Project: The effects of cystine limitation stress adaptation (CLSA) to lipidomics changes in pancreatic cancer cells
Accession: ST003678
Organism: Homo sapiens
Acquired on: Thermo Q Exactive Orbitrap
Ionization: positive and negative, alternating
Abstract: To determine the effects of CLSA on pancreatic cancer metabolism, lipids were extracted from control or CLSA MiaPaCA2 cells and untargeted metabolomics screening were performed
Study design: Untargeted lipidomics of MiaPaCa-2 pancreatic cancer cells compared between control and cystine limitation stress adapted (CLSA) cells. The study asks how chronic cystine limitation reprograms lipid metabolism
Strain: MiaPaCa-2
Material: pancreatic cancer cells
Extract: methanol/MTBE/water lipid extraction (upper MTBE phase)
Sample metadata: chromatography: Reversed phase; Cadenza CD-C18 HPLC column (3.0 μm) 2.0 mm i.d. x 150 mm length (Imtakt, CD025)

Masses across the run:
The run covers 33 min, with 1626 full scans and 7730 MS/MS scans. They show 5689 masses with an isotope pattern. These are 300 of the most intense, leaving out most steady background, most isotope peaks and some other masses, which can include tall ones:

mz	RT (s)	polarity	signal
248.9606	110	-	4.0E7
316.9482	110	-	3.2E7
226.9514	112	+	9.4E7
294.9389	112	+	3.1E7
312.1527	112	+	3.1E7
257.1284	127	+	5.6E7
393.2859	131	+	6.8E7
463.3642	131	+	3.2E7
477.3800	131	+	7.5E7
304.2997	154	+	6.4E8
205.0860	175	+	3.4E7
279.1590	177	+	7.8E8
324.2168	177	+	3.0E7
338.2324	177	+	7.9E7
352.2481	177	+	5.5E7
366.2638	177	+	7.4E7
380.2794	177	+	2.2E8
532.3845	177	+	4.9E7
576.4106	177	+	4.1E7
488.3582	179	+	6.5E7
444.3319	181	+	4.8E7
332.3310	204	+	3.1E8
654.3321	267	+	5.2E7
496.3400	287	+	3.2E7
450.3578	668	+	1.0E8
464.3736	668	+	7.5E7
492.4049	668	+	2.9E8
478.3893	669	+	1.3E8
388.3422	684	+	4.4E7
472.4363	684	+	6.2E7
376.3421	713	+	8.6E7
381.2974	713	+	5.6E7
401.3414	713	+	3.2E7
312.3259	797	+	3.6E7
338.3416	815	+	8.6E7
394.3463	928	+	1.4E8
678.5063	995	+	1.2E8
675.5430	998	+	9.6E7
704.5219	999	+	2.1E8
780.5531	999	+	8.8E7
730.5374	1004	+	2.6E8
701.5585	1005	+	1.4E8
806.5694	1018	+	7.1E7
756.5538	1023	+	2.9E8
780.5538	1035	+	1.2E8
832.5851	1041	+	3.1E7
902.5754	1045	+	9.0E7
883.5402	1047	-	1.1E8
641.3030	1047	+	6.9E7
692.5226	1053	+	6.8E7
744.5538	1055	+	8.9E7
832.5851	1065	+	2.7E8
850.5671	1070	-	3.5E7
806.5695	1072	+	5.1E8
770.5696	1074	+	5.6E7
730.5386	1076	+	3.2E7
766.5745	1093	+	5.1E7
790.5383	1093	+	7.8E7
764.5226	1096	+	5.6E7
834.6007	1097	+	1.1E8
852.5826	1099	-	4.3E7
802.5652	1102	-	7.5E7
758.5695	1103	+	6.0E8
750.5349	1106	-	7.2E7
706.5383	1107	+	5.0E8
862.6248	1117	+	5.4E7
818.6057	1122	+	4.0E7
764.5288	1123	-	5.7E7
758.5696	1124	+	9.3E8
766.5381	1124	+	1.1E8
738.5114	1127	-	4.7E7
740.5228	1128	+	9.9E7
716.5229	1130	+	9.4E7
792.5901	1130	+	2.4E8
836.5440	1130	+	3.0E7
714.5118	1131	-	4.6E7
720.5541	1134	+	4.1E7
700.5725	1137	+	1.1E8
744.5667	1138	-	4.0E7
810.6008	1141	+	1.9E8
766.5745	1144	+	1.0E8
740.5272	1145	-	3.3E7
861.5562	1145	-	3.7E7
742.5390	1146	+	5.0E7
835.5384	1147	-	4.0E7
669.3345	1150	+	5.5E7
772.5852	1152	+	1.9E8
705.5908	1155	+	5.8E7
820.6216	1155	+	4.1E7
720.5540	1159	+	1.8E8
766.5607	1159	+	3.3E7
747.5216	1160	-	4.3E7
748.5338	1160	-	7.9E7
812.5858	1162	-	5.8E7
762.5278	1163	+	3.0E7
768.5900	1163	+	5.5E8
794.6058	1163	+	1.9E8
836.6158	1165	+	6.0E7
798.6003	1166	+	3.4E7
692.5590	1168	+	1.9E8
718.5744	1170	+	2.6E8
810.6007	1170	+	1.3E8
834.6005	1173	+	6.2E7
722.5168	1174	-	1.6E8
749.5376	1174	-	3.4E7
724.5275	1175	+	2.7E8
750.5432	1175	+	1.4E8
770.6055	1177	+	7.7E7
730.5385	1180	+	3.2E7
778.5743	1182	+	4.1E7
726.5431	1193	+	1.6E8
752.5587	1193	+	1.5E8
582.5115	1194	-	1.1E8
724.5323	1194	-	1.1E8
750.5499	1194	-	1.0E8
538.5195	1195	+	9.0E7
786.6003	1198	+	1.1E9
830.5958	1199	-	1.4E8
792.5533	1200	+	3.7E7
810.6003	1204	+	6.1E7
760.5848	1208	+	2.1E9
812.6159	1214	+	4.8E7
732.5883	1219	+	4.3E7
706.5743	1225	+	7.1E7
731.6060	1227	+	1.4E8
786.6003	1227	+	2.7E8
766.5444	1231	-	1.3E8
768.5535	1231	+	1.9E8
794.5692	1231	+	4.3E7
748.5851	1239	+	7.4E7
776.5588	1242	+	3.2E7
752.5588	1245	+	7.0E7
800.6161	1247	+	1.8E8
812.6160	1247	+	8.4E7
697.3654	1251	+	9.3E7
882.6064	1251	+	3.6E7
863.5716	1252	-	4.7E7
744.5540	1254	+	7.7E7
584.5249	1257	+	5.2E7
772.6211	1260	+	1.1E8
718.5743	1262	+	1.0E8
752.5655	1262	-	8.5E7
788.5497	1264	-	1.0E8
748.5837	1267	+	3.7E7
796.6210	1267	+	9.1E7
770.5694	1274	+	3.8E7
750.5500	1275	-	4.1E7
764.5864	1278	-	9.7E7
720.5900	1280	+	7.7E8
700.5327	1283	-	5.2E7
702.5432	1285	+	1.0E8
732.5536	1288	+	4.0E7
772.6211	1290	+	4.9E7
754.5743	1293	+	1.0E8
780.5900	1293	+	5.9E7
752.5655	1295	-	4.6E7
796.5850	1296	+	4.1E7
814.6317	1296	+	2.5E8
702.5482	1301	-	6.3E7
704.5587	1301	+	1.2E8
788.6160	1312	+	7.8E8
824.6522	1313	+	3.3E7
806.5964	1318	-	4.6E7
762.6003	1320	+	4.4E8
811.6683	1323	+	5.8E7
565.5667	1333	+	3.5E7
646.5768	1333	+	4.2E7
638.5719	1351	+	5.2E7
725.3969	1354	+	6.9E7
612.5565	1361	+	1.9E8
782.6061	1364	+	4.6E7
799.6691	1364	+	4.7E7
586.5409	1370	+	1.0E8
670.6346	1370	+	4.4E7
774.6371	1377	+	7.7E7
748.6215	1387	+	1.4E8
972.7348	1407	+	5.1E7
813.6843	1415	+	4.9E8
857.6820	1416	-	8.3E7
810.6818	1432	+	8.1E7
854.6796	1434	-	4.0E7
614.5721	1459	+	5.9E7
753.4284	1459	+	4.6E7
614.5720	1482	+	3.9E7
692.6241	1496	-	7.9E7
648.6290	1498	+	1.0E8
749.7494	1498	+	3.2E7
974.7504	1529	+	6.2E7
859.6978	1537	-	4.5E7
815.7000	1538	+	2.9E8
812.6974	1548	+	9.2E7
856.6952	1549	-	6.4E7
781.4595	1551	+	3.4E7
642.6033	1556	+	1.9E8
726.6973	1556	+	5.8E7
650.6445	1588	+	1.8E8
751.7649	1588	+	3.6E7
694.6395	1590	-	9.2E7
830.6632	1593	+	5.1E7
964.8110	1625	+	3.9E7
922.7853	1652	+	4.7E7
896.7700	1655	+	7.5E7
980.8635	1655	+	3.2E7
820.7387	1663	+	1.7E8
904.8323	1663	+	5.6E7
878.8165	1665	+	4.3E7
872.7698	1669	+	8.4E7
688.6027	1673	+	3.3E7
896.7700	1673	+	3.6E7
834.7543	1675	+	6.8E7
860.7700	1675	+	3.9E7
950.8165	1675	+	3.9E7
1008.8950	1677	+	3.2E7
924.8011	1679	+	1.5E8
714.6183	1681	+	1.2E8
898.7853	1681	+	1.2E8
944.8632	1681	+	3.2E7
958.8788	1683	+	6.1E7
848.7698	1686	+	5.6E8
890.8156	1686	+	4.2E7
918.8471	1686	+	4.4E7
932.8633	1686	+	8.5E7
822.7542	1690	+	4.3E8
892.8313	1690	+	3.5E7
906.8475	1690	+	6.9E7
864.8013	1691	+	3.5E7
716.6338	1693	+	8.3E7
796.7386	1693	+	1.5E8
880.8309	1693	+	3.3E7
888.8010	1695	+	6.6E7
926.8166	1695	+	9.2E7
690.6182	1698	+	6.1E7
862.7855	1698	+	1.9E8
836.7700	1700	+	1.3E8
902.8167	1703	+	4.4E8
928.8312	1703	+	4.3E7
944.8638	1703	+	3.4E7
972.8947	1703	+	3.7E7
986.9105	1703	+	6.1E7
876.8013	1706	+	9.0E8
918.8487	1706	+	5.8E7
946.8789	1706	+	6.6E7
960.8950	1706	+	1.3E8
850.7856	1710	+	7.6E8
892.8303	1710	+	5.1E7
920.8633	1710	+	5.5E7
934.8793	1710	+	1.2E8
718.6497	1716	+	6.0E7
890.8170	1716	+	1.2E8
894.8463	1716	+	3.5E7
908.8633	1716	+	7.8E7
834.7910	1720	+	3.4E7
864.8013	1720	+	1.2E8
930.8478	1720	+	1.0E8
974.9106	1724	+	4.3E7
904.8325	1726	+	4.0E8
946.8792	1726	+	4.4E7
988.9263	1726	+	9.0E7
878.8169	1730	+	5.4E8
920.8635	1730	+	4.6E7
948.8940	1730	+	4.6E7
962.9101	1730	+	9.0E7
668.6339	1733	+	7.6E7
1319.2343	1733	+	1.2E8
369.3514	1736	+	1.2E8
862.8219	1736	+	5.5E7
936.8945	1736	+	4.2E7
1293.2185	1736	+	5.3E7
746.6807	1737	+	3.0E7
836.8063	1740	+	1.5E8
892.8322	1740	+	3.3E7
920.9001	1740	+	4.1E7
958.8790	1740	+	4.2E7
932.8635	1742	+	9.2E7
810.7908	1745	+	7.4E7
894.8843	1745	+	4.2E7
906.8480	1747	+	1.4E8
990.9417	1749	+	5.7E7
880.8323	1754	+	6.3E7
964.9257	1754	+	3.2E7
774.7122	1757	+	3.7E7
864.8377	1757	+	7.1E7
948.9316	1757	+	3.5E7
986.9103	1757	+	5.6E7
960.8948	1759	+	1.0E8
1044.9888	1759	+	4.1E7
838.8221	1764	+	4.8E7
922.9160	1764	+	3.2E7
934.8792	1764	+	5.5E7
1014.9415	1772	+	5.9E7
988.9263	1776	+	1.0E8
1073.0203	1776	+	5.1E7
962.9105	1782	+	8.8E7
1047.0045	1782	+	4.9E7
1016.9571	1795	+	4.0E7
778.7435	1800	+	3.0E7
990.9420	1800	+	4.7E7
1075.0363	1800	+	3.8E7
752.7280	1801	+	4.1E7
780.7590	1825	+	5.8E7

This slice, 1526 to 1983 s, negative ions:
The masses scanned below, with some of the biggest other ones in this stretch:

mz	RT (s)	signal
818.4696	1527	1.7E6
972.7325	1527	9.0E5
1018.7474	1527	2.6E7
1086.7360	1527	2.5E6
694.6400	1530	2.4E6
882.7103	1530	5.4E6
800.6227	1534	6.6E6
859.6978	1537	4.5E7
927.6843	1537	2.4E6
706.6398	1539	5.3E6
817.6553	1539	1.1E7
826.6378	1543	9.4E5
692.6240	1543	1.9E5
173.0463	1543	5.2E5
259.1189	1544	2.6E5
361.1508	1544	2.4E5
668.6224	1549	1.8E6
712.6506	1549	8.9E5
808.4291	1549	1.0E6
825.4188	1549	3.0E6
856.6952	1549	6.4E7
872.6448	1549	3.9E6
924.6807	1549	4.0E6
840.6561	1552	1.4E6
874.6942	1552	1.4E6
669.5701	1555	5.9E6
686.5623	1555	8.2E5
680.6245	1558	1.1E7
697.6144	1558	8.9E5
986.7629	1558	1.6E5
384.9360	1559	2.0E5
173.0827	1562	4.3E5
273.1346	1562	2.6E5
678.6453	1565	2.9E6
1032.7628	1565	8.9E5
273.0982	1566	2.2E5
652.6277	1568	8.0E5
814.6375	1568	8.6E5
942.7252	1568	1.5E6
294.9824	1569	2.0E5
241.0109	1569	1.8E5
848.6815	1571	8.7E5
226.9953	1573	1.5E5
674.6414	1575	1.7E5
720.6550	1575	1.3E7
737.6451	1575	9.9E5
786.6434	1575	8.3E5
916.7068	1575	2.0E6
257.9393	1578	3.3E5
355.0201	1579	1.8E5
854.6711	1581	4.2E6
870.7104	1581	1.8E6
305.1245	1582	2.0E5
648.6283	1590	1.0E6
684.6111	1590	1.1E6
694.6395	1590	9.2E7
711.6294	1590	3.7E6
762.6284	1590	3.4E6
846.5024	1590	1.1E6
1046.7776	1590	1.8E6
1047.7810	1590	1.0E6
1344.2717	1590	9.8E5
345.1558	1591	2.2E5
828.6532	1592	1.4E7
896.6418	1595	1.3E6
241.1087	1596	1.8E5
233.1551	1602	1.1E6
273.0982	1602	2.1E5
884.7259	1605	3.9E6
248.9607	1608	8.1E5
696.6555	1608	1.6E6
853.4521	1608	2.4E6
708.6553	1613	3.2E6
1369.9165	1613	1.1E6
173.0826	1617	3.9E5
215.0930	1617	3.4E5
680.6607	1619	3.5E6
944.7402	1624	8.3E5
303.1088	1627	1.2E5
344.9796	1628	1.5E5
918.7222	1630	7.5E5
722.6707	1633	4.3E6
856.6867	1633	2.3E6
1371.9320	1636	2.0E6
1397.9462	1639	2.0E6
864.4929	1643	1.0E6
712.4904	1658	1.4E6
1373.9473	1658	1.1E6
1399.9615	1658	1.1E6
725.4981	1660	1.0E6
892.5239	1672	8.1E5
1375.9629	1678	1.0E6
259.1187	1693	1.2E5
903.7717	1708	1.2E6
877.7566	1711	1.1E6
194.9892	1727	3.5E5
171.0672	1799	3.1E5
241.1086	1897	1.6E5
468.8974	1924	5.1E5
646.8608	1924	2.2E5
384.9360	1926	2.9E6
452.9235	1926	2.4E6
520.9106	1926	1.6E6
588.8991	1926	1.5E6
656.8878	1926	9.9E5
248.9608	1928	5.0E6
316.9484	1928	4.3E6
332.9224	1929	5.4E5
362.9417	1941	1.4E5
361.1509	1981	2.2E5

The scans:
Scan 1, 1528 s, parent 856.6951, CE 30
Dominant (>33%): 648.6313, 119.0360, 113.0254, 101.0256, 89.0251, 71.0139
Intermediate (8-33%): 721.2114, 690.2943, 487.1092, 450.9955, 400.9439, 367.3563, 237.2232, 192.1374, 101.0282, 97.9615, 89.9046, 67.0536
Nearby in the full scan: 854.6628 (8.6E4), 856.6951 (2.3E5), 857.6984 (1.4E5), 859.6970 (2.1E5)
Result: Fragments with one fitting formula: 89.0251 C3H5O3-, 71.0139 C3H3O2-. Commonly read as 89.0251 (lactate), though other structures fit. Formula: undetermined. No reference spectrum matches.

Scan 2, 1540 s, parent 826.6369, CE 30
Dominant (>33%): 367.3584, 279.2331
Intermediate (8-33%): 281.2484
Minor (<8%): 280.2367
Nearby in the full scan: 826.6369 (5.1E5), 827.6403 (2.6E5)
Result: [M-H]- of PE 18:2_24:0, C47H90NO8P (rule-based lipid annotation). Double-bond positions are not determined.
Assigned peaks:
  279.2331: C18H31O2-
  281.2484: C18H33O2-
  367.3584: C24H47O2-

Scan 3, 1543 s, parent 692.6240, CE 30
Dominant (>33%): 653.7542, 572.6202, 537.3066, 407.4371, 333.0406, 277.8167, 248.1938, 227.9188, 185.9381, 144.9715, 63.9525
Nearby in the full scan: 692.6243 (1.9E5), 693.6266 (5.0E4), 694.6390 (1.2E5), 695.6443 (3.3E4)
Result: Reads as inorganic or metal-containing ion. Confidence 0.65.

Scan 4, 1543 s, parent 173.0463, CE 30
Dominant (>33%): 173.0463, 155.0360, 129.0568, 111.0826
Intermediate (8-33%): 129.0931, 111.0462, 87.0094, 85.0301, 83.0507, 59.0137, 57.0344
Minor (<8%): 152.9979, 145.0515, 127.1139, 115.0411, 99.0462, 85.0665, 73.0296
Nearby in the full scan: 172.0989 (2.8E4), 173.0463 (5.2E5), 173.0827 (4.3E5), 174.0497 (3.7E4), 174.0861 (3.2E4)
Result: Composition C7H9O5-; not identified further. Confidence 0.91.
Assigned peaks:
  57.0344: C3H5O-
  59.0137: C2H3O2-
  73.0296: C3H5O2-
  83.0507: C5H7O- (C2H2O4 lost)
  85.0301: C4H5O2- (C3H4O3 lost)
  85.0665: C5H9O- (C2O4 lost)
  87.0094: C3H3O3- (C4H6O2 lost)
  99.0462: C5H7O2- (C2H2O3 lost)
  111.0462: C6H7O2- (CH2O3 lost)
  115.0411: C5H7O3- (C2H2O2 lost)
  129.0568: C6H9O3- (CO2 lost)
  145.0515: C6H9O4- (CO lost)
  155.0360: C7H7O4- (H2O lost)
  173.0463: C7H9O5- precursor

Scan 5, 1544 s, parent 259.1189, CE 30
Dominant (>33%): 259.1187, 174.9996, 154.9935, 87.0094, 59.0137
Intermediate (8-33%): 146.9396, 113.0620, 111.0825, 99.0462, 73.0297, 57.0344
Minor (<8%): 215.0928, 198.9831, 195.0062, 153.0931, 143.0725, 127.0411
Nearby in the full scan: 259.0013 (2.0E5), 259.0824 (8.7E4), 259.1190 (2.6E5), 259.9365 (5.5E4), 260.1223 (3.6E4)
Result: Best ion formula, uncertain: C12H19O6-. Confidence 0.82. The spectrum may be mixed.
Assigned peaks:
  57.0344: C3H5O-
  59.0137: C2H3O2-
  73.0297: C3H5O2-
  87.0094: C3H3O3-
  99.0462: C5H7O2-
  111.0825: C7H11O-
  127.0411: C6H7O3-
  143.0725: C7H11O3-
  153.0931: C9H13O2-
  215.0928: C10H15O5- (C2H4O lost)
  259.1187: C12H19O6- precursor

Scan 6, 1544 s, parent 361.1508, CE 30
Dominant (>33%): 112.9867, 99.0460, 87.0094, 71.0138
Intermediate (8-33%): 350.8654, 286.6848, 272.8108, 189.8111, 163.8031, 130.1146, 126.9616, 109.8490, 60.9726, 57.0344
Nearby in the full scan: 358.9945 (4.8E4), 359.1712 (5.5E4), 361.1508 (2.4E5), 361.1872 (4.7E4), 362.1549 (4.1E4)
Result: Best ion formula, uncertain: C16H25O9-.

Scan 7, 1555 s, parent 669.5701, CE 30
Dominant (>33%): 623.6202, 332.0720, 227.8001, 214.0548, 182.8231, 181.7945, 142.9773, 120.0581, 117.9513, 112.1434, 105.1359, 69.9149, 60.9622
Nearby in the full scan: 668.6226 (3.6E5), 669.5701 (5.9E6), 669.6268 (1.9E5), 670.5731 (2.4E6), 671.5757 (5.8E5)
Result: Reads as inorganic or metal-containing ion. Confidence 0.65.

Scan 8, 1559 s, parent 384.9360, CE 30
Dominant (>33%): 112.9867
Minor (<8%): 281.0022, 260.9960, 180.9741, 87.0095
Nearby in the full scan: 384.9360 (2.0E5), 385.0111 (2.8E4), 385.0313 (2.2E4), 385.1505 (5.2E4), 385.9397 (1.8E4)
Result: Probably not a sample metabolite as such: salt cluster ion, C6O6F9Na2-. Confidence 0.96.

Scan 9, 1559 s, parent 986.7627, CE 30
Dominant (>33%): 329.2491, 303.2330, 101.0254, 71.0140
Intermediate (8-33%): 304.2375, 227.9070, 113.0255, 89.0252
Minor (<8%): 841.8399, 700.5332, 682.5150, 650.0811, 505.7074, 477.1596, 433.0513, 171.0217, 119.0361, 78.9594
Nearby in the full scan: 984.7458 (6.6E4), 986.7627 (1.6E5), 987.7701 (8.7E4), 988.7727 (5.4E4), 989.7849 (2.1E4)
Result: Fragments with one fitting formula: 89.0252 C3H5O3-, 71.0140 C3H3O2-. Commonly read as 89.0252 (lactate), though other structures fit. Formula: undetermined. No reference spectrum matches.

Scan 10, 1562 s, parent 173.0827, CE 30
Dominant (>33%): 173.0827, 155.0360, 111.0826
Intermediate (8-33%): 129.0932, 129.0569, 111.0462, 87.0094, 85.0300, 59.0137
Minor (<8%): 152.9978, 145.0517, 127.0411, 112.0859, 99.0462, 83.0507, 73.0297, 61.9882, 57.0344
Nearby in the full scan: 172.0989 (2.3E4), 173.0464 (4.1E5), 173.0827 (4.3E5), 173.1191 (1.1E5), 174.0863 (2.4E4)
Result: C8H13O4-; most likely C8H14O4 as [M-H]-. No structure assigned. Confidence 0.90.
Assigned peaks:
  57.0344: C3H5O-
  59.0137: C2H3O2-
  73.0297: C3H5O2-
  83.0507: C5H7O- (C3H6O3 lost)
  85.0300: C4H5O2- (C4H8O2 lost)
  87.0094: C3H3O3- (C5H10O lost)
  111.0462: C6H7O2- (C2H6O2 lost)
  111.0826: C7H11O- (CH2O3 lost)
  127.0411: C6H7O3- (C2H6O lost)
  145.0517: C6H9O4- (C2H4 lost)
  173.0827: C8H13O4- precursor

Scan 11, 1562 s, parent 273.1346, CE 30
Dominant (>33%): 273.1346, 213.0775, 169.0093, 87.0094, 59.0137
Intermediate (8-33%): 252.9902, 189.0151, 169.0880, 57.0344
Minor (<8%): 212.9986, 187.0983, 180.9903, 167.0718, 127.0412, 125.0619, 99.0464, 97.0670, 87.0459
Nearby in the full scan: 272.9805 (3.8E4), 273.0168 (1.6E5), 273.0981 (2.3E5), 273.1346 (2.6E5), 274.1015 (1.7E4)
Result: Composition C13H21O6-; not identified further. Confidence 1.00.
Assigned peaks:
  57.0344: C3H5O-
  59.0137: C2H3O2-
  87.0094: C3H3O3-
  87.0459: C4H7O2-
  125.0619: C7H9O2-
  167.0718: C9H11O3-
  169.0880: C9H13O3-
  187.0983: C9H15O4- (C4H6O2 lost)
  213.0775: C10H13O5- (C3H8O lost)
  273.1346: C13H21O6- precursor

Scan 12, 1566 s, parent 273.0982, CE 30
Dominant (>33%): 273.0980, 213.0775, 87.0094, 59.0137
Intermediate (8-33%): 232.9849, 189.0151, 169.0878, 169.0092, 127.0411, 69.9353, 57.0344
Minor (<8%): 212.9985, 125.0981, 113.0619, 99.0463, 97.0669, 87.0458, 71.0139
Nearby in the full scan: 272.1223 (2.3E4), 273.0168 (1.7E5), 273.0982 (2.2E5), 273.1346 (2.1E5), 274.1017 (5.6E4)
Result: Composition C12H17O7-; not identified further. Confidence 0.99.
Assigned peaks:
  57.0344: C3H5O-
  59.0137: C2H3O2-
  71.0139: C3H3O2-
  87.0094: C3H3O3-
  87.0458: C4H7O2-
  97.0669: C6H9O-
  113.0619: C6H9O2-
  125.0981: C8H13O-
  127.0411: C6H7O3-
  169.0878: C9H13O3-
  213.0775: C10H13O5- (C2H4O2 lost)
  273.0980: C12H17O7- precursor

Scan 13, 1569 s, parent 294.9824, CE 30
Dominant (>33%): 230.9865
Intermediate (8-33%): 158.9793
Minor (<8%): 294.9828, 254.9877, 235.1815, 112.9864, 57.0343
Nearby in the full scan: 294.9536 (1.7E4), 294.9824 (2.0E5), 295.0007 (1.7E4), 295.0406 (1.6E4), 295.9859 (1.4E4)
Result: C6H3F7NaO4-; most likely C5H3F7O2 as [M-H+HCOONa]-. No structure assigned. This ion alone may not settle the call. Confidence 0.92.
Assigned peaks:
  230.9865: C5H2F6NaO2- (CHFO2 lost)
  294.9828: C6H3F7NaO4- precursor

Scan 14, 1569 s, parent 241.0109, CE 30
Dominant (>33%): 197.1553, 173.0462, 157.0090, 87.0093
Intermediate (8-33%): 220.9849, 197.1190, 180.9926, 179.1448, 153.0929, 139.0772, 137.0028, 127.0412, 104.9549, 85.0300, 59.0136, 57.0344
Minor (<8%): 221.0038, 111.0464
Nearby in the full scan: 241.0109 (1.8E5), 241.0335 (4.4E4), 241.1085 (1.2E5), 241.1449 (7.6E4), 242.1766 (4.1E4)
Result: Best ion formula, uncertain: C6H4F7O2-. This spectrum alone may not be enough to confirm it. The spectrum may be mixed.

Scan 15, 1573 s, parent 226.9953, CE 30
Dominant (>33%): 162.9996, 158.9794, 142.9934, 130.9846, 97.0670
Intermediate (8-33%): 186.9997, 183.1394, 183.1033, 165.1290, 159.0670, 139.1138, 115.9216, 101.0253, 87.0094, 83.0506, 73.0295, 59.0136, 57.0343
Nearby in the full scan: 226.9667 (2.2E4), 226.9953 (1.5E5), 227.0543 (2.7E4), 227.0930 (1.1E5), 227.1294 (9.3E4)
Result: Composition C5H2F7O2-; not identified further. Much of the strong signal is not assigned to this ion. The spectrum may be mixed.

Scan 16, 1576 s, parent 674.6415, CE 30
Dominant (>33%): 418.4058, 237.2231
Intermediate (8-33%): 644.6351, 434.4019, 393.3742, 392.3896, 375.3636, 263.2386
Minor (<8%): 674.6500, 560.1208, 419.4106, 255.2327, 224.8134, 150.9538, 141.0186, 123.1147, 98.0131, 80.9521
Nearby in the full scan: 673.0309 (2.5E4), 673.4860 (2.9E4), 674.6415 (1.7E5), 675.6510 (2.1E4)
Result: A weak lead: Cer 44:2;O2, C44H85NO3, [M-H]-. Confidence 0.60.
Assigned peaks:
  237.2231: C16H29O-
  255.2327: C16H31O2-
  263.2386: C18H31O-
  375.3636: C26H47O-
  392.3896: C26H50NO-
  393.3742: C26H49O2-
  418.4058: C28H52NO-
  434.4019: C28H52NO2-
  644.6351: C43H82NO2- (CH2O lost)
  674.6500: C44H84NO3- precursor

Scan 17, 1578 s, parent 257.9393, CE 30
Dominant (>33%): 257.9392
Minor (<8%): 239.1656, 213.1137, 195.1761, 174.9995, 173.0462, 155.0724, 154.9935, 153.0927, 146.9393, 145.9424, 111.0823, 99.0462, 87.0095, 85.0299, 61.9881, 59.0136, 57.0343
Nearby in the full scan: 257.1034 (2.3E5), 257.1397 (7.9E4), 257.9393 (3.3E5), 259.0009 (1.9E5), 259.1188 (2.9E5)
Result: Fragments with one fitting formula: 57.0343 C3H5O-. Formula: undetermined. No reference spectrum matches.

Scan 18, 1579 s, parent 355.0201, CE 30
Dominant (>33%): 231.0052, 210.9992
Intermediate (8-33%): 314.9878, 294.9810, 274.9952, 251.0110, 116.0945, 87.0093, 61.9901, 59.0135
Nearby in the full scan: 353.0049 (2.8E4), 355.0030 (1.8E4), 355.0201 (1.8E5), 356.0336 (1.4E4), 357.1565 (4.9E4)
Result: Fragments with one fitting formula: 87.0093 C3H3O3-, 59.0135 C2H3O2-. Formula: undetermined. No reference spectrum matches.

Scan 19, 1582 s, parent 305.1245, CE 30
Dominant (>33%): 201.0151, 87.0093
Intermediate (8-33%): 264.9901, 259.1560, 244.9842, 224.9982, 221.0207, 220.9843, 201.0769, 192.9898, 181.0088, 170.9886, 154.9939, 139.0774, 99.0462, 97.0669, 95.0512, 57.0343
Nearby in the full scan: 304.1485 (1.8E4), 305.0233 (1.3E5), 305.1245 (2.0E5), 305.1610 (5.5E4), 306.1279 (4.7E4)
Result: Best ion formula, uncertain: C13H21O8-. This ion alone may not settle the call. Confidence 0.79. The spectrum may be mixed.
Assigned peaks:
  57.0343: C3H5O-
  87.0093: C3H3O3-
  95.0512: C6H7O-
  97.0669: C6H9O-
  99.0462: C5H7O2-
  139.0774: C8H11O2-
  201.0769: C9H13O5-

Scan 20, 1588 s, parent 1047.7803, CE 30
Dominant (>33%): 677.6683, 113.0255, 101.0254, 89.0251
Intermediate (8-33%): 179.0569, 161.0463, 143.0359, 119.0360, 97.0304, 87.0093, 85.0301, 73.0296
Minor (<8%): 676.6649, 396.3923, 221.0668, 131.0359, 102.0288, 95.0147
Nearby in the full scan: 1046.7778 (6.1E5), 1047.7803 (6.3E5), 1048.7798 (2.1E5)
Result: Likely the lipid Hex2Cer 44:1;O2 (C56H107NO13, [M+HCOO]-). What was isolated is the M+1 isotope of that ion. Confidence 0.86.

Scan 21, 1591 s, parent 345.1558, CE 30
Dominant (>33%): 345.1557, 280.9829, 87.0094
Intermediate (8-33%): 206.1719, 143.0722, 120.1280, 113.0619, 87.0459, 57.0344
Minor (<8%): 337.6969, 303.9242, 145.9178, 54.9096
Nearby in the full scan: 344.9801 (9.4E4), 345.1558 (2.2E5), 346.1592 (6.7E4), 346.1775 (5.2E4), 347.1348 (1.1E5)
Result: Fragments with one fitting formula: 143.0722 C7H11O3-, 87.0459 C4H7O2-, 87.0094 C3H3O3-, 57.0344 C3H5O-. Formula: undetermined. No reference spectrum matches.

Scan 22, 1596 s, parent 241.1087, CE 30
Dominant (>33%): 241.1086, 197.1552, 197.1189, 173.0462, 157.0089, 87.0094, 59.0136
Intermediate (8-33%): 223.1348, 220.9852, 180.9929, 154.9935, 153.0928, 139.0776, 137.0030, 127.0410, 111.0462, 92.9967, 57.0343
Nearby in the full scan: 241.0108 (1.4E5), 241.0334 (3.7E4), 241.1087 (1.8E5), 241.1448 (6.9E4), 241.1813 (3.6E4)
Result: Best ion formula, uncertain: C12H17O5-. This spectrum alone may not be enough to confirm it. Confidence 0.62. The spectrum may be mixed.
Assigned peaks:
  57.0343: C3H5O-
  59.0136: C2H3O2-
  87.0094: C3H3O3-
  111.0462: C6H7O2-
  127.0410: C6H7O3-
  153.0928: C9H13O2- (C3H4O3 lost)
  173.0462: C7H9O5- (C5H8 lost)
  197.1189: C11H17O3- (CO2 lost)
  241.1086: C12H17O5- precursor

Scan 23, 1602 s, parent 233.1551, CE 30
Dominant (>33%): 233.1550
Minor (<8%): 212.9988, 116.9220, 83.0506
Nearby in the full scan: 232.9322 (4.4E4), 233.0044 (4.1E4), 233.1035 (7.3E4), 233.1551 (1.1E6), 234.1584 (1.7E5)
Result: Composition C15H21O2-; not identified further. Confidence 0.97.
Assigned peaks:
  83.0506: C5H7O-
  233.1550: C15H21O2- precursor

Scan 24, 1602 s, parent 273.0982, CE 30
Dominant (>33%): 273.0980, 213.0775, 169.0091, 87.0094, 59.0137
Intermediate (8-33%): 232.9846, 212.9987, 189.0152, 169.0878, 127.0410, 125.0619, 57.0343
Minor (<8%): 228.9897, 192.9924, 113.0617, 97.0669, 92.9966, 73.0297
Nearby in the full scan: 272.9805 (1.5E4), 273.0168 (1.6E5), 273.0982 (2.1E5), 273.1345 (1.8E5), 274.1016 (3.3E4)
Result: Composition C12H17O7-; not identified further. This scan alone may not settle the call. Confidence 0.97. The spectrum may be mixed.
Assigned peaks:
  57.0343: C3H5O-
  59.0137: C2H3O2-
  73.0297: C3H5O2-
  87.0094: C3H3O3-
  97.0669: C6H9O-
  113.0617: C6H9O2-
  125.0619: C7H9O2-
  127.0410: C6H7O3-
  169.0878: C9H13O3-
  213.0775: C10H13O5- (C2H4O2 lost)
  273.0980: C12H17O7- precursor

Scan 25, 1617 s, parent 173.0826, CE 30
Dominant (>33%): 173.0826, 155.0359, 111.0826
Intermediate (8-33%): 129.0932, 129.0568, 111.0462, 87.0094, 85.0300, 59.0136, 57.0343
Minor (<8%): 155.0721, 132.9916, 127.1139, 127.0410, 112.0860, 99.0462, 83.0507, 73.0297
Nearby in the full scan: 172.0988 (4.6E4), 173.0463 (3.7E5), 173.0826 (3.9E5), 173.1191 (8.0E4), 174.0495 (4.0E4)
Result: C8H13O4-; most likely C8H14O4 as [M-H]-. No structure assigned. Confidence 0.90.
Assigned peaks:
  57.0343: C3H5O-
  59.0136: C2H3O2-
  73.0297: C3H5O2-
  83.0507: C5H7O- (C3H6O3 lost)
  85.0300: C4H5O2- (C4H8O2 lost)
  87.0094: C3H3O3- (C5H10O lost)
  99.0462: C5H7O2- (C3H6O2 lost)
  111.0462: C6H7O2- (C2H6O2 lost)
  111.0826: C7H11O- (CH2O3 lost)
  127.0410: C6H7O3- (C2H6O lost)
  129.0568: C6H9O3- (C2H4O lost)
  129.0932: C7H13O2- (CO2 lost)
  155.0721: C8H11O3- (H2O lost)
  173.0826: C8H13O4- precursor

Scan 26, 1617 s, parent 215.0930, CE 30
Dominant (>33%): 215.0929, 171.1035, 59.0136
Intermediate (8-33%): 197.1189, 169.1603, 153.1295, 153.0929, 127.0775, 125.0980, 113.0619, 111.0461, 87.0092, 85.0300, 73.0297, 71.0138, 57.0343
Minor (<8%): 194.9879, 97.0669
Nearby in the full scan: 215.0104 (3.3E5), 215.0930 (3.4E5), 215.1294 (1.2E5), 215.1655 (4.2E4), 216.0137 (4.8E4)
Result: Best ion formula, uncertain: C10H15O5-. Confidence 0.84. The spectrum may be mixed.
Assigned peaks:
  57.0343: C3H5O-
  59.0136: C2H3O2-
  71.0138: C3H3O2-
  73.0297: C3H5O2-
  85.0300: C4H5O2-
  87.0092: C3H3O3-
  97.0669: C6H9O-
  111.0461: C6H7O2-
  125.0980: C8H13O- (C2H2O4 lost)
  127.0775: C7H11O2- (C3H4O3 lost)
  153.0929: C9H13O2- (CH2O3 lost)
  171.1035: C9H15O3- (CO2 lost)
  215.0929: C10H15O5- precursor

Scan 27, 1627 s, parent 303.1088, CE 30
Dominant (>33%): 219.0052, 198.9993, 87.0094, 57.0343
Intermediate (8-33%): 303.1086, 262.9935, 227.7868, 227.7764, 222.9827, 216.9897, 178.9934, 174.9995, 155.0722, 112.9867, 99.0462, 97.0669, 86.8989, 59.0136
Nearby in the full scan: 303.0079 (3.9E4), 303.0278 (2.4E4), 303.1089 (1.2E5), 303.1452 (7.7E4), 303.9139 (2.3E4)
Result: Best ion formula, uncertain: C13H19O8-. Much of the strong signal is not assigned to this ion. The spectrum may be mixed.

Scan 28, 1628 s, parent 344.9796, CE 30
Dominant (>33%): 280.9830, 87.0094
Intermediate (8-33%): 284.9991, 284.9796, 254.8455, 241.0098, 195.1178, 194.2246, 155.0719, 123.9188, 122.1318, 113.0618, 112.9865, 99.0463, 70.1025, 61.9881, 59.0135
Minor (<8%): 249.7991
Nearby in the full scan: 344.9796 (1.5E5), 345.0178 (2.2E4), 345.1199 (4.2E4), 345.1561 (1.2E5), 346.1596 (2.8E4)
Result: Fragments with one fitting formula: 87.0094 C3H3O3-, 59.0135 C2H3O2-. Formula: undetermined. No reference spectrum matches. The spectrum may be mixed.

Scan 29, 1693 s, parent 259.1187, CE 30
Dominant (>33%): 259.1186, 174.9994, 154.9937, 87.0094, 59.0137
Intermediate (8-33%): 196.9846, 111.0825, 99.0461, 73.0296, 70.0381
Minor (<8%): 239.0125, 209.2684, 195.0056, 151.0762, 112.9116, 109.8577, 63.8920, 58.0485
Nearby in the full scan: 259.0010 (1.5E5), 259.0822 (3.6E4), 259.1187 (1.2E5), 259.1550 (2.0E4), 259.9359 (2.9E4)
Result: Best ion formula, uncertain: C12H19O6-. This ion alone may not settle the call. Confidence 0.84. The spectrum may be mixed.
Assigned peaks:
  59.0137: C2H3O2-
  73.0296: C3H5O2-
  87.0094: C3H3O3-
  99.0461: C5H7O2-
  111.0825: C7H11O-
  151.0762: C9H11O2-
  259.1186: C12H19O6- precursor

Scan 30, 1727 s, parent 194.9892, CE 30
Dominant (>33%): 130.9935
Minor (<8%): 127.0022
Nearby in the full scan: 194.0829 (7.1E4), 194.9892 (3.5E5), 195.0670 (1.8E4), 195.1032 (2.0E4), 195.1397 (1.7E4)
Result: Ranked ion formulas (unconfirmed): C5H8O4PS- 0.14. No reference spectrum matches.

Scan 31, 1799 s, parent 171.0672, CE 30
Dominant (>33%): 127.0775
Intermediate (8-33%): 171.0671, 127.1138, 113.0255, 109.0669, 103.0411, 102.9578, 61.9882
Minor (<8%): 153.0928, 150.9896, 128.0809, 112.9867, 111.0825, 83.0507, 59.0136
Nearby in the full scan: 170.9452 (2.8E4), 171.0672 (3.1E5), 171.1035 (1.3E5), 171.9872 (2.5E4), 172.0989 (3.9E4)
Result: Best ion formula, uncertain: C8H11O4-. This spectrum alone may not be enough to confirm it. Confidence 0.65.
Assigned peaks:
  59.0136: C2H3O2-
  83.0507: C5H7O- (C3H4O3 lost)
  103.0411: C4H7O3- (C4H4O lost)
  109.0669: C7H9O- (CH2O3 lost)
  113.0255: C5H5O3- (C3H6O lost)
  127.0775: C7H11O2- (CO2 lost)
  171.0671: C8H11O4- precursor

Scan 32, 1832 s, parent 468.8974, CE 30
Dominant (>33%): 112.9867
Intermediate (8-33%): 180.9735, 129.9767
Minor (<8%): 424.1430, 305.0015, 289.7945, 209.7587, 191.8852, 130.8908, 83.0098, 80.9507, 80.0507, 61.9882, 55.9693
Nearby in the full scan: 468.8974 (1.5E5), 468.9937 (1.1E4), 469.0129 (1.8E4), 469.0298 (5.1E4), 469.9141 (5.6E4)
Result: Probably not a sample metabolite as such: salt cluster ion, C7H3O10F6Na3K-. Confidence 0.67.

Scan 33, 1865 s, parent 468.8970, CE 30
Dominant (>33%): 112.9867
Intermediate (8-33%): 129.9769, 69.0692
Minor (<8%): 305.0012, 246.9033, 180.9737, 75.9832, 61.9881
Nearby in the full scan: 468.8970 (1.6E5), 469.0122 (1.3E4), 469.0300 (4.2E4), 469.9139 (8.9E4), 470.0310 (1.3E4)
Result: Probably not a sample metabolite as such: salt cluster ion, C7H3O10F6Na3K-. Confidence 0.67.

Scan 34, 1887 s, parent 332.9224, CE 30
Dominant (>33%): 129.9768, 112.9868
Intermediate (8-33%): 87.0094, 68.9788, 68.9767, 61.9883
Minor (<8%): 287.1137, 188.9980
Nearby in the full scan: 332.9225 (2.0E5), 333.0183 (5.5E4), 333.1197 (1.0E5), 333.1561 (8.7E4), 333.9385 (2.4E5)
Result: Reads as inorganic or metal-containing ion. Confidence 0.80. The spectrum may be mixed.

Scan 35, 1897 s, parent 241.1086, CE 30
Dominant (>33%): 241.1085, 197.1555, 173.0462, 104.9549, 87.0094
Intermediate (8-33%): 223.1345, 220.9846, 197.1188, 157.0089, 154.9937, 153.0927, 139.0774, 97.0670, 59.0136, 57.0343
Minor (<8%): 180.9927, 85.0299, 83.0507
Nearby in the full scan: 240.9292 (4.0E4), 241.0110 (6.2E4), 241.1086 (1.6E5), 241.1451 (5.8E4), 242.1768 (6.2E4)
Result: Best ion formula, uncertain: C12H17O5-. This spectrum alone may not be enough to confirm it. Confidence 0.65. The spectrum may be mixed.
Assigned peaks:
  57.0343: C3H5O-
  59.0136: C2H3O2-
  83.0507: C5H7O-
  85.0299: C4H5O2-
  87.0094: C3H3O3-
  139.0774: C8H11O2-
  153.0927: C9H13O2- (C3H4O3 lost)
  173.0462: C7H9O5- (C5H8 lost)
  197.1188: C11H17O3- (CO2 lost)
  241.1085: C12H17O5- precursor

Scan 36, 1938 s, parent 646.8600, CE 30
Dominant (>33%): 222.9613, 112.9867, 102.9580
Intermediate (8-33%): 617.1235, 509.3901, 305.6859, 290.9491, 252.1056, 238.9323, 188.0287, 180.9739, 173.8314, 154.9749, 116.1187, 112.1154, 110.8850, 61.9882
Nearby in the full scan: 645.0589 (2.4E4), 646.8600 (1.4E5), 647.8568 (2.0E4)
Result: Reads as inorganic or metal-containing ion. Confidence 0.65.

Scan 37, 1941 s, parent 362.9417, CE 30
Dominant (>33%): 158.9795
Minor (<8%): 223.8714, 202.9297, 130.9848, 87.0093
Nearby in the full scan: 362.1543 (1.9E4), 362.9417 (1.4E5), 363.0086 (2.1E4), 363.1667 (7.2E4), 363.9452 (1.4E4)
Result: Reads as inorganic or metal-containing ion. Confidence 0.80.

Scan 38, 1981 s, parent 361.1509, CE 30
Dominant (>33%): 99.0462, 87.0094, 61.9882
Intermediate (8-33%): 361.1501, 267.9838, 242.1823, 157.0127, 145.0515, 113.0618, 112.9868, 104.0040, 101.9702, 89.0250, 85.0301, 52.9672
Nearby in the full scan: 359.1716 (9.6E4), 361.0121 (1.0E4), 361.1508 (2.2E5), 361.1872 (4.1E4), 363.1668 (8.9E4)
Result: Fragments with one fitting formula: 89.0250 C3H5O3-, 87.0094 C3H3O3-, 85.0301 C4H5O2-. Commonly read as 89.0250 (lactate), though other structures fit. Formula: undetermined. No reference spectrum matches.

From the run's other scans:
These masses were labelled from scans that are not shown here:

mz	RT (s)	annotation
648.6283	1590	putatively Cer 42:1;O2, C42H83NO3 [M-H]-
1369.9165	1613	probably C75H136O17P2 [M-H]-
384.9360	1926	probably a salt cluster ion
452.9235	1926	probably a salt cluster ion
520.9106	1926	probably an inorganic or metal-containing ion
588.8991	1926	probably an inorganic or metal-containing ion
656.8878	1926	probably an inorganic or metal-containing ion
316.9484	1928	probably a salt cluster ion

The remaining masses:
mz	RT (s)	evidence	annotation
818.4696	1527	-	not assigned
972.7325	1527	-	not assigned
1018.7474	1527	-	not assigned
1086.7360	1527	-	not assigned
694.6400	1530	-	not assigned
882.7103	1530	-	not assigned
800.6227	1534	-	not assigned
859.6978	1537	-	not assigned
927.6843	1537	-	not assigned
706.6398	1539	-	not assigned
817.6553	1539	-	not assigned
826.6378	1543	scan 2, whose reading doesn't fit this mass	not assigned
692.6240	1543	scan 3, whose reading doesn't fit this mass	not assigned
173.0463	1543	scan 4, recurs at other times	C7H9O5- (perhaps background, or a peak's tail)
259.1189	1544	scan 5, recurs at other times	tentatively C12H19O6- (the spectrum may be mixed) (perhaps background, or a peak's tail)
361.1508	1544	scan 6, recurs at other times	tentatively C16H25O9- (perhaps background, or a peak's tail)
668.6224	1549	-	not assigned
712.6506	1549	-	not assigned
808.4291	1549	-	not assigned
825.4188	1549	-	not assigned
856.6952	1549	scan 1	not assigned
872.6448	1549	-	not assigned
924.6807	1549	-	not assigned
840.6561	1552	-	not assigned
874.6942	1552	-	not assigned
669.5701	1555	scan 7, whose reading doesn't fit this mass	not assigned
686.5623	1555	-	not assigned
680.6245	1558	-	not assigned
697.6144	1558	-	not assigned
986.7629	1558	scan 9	not assigned
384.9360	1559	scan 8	probably a salt cluster ion
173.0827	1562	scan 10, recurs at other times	probably C8H14O4 [M-H]- (perhaps background, or a peak's tail)
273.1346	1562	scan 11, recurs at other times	C13H21O6- (perhaps background, or a peak's tail)
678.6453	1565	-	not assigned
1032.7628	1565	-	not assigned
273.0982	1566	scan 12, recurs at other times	C12H17O7- (perhaps background, or a peak's tail)
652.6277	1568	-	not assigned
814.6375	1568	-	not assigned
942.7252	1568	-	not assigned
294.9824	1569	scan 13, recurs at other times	probably C5H3F7O2 [M-H+HCOONa]- (perhaps background, or a peak's tail)
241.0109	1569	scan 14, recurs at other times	tentatively C6H4F7O2- (the spectrum may be mixed) (perhaps background, or a peak's tail)
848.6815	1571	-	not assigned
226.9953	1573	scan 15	probably C5H2F7O2- (the spectrum may be mixed)
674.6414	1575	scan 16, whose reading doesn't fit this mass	not assigned
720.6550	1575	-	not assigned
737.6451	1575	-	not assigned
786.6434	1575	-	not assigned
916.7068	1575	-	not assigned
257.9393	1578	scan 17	not assigned
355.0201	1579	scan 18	not assigned
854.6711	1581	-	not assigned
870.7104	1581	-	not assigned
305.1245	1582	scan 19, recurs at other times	tentatively C13H21O8- (the spectrum may be mixed) (perhaps background, or a peak's tail)
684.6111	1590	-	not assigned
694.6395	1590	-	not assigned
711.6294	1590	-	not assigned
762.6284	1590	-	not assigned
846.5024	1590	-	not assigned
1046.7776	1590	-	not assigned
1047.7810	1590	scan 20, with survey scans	probably an isotope peak of 1046.7776
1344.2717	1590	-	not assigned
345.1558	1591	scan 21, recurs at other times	not assigned (perhaps background, or a peak's tail)
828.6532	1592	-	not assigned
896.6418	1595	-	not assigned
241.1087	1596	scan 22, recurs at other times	tentatively C12H17O5- (the spectrum may be mixed) (perhaps background, or a peak's tail)
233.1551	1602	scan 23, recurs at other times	C15H21O2- (perhaps background, or a peak's tail)
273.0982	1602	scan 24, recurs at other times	probably C12H17O7- (the spectrum may be mixed) (perhaps background, or a peak's tail)
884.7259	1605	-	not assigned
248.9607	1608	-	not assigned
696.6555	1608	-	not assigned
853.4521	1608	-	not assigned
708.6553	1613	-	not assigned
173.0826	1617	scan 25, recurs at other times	probably C8H14O4 [M-H]- (perhaps background, or a peak's tail)
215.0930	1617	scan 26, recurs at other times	tentatively C10H15O5- (the spectrum may be mixed) (perhaps background, or a peak's tail)
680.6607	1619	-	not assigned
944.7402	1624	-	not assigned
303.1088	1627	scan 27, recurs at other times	tentatively C13H19O8- (the spectrum may be mixed) (perhaps background, or a peak's tail)
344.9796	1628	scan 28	not assigned
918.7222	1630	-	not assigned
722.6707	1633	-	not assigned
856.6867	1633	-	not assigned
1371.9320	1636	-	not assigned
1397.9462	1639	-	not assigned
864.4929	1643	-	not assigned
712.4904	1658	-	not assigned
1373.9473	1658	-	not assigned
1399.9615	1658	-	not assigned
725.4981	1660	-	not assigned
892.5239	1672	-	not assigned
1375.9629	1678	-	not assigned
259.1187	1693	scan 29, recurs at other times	tentatively C12H19O6- (the spectrum may be mixed) (perhaps background, or a peak's tail)
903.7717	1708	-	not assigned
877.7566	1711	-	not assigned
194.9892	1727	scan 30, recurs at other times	not assigned (perhaps background, or a peak's tail)
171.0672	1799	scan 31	tentatively C8H11O4-
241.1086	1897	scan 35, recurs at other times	tentatively C12H17O5- (the spectrum may be mixed) (perhaps background, or a peak's tail)
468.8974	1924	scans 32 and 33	probably a salt cluster ion
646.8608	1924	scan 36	probably an inorganic or metal-containing ion
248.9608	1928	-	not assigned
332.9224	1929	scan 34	probably an inorganic or metal-containing ion
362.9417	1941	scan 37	probably an inorganic or metal-containing ion
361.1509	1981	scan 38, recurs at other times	not assigned (perhaps background, or a peak's tail)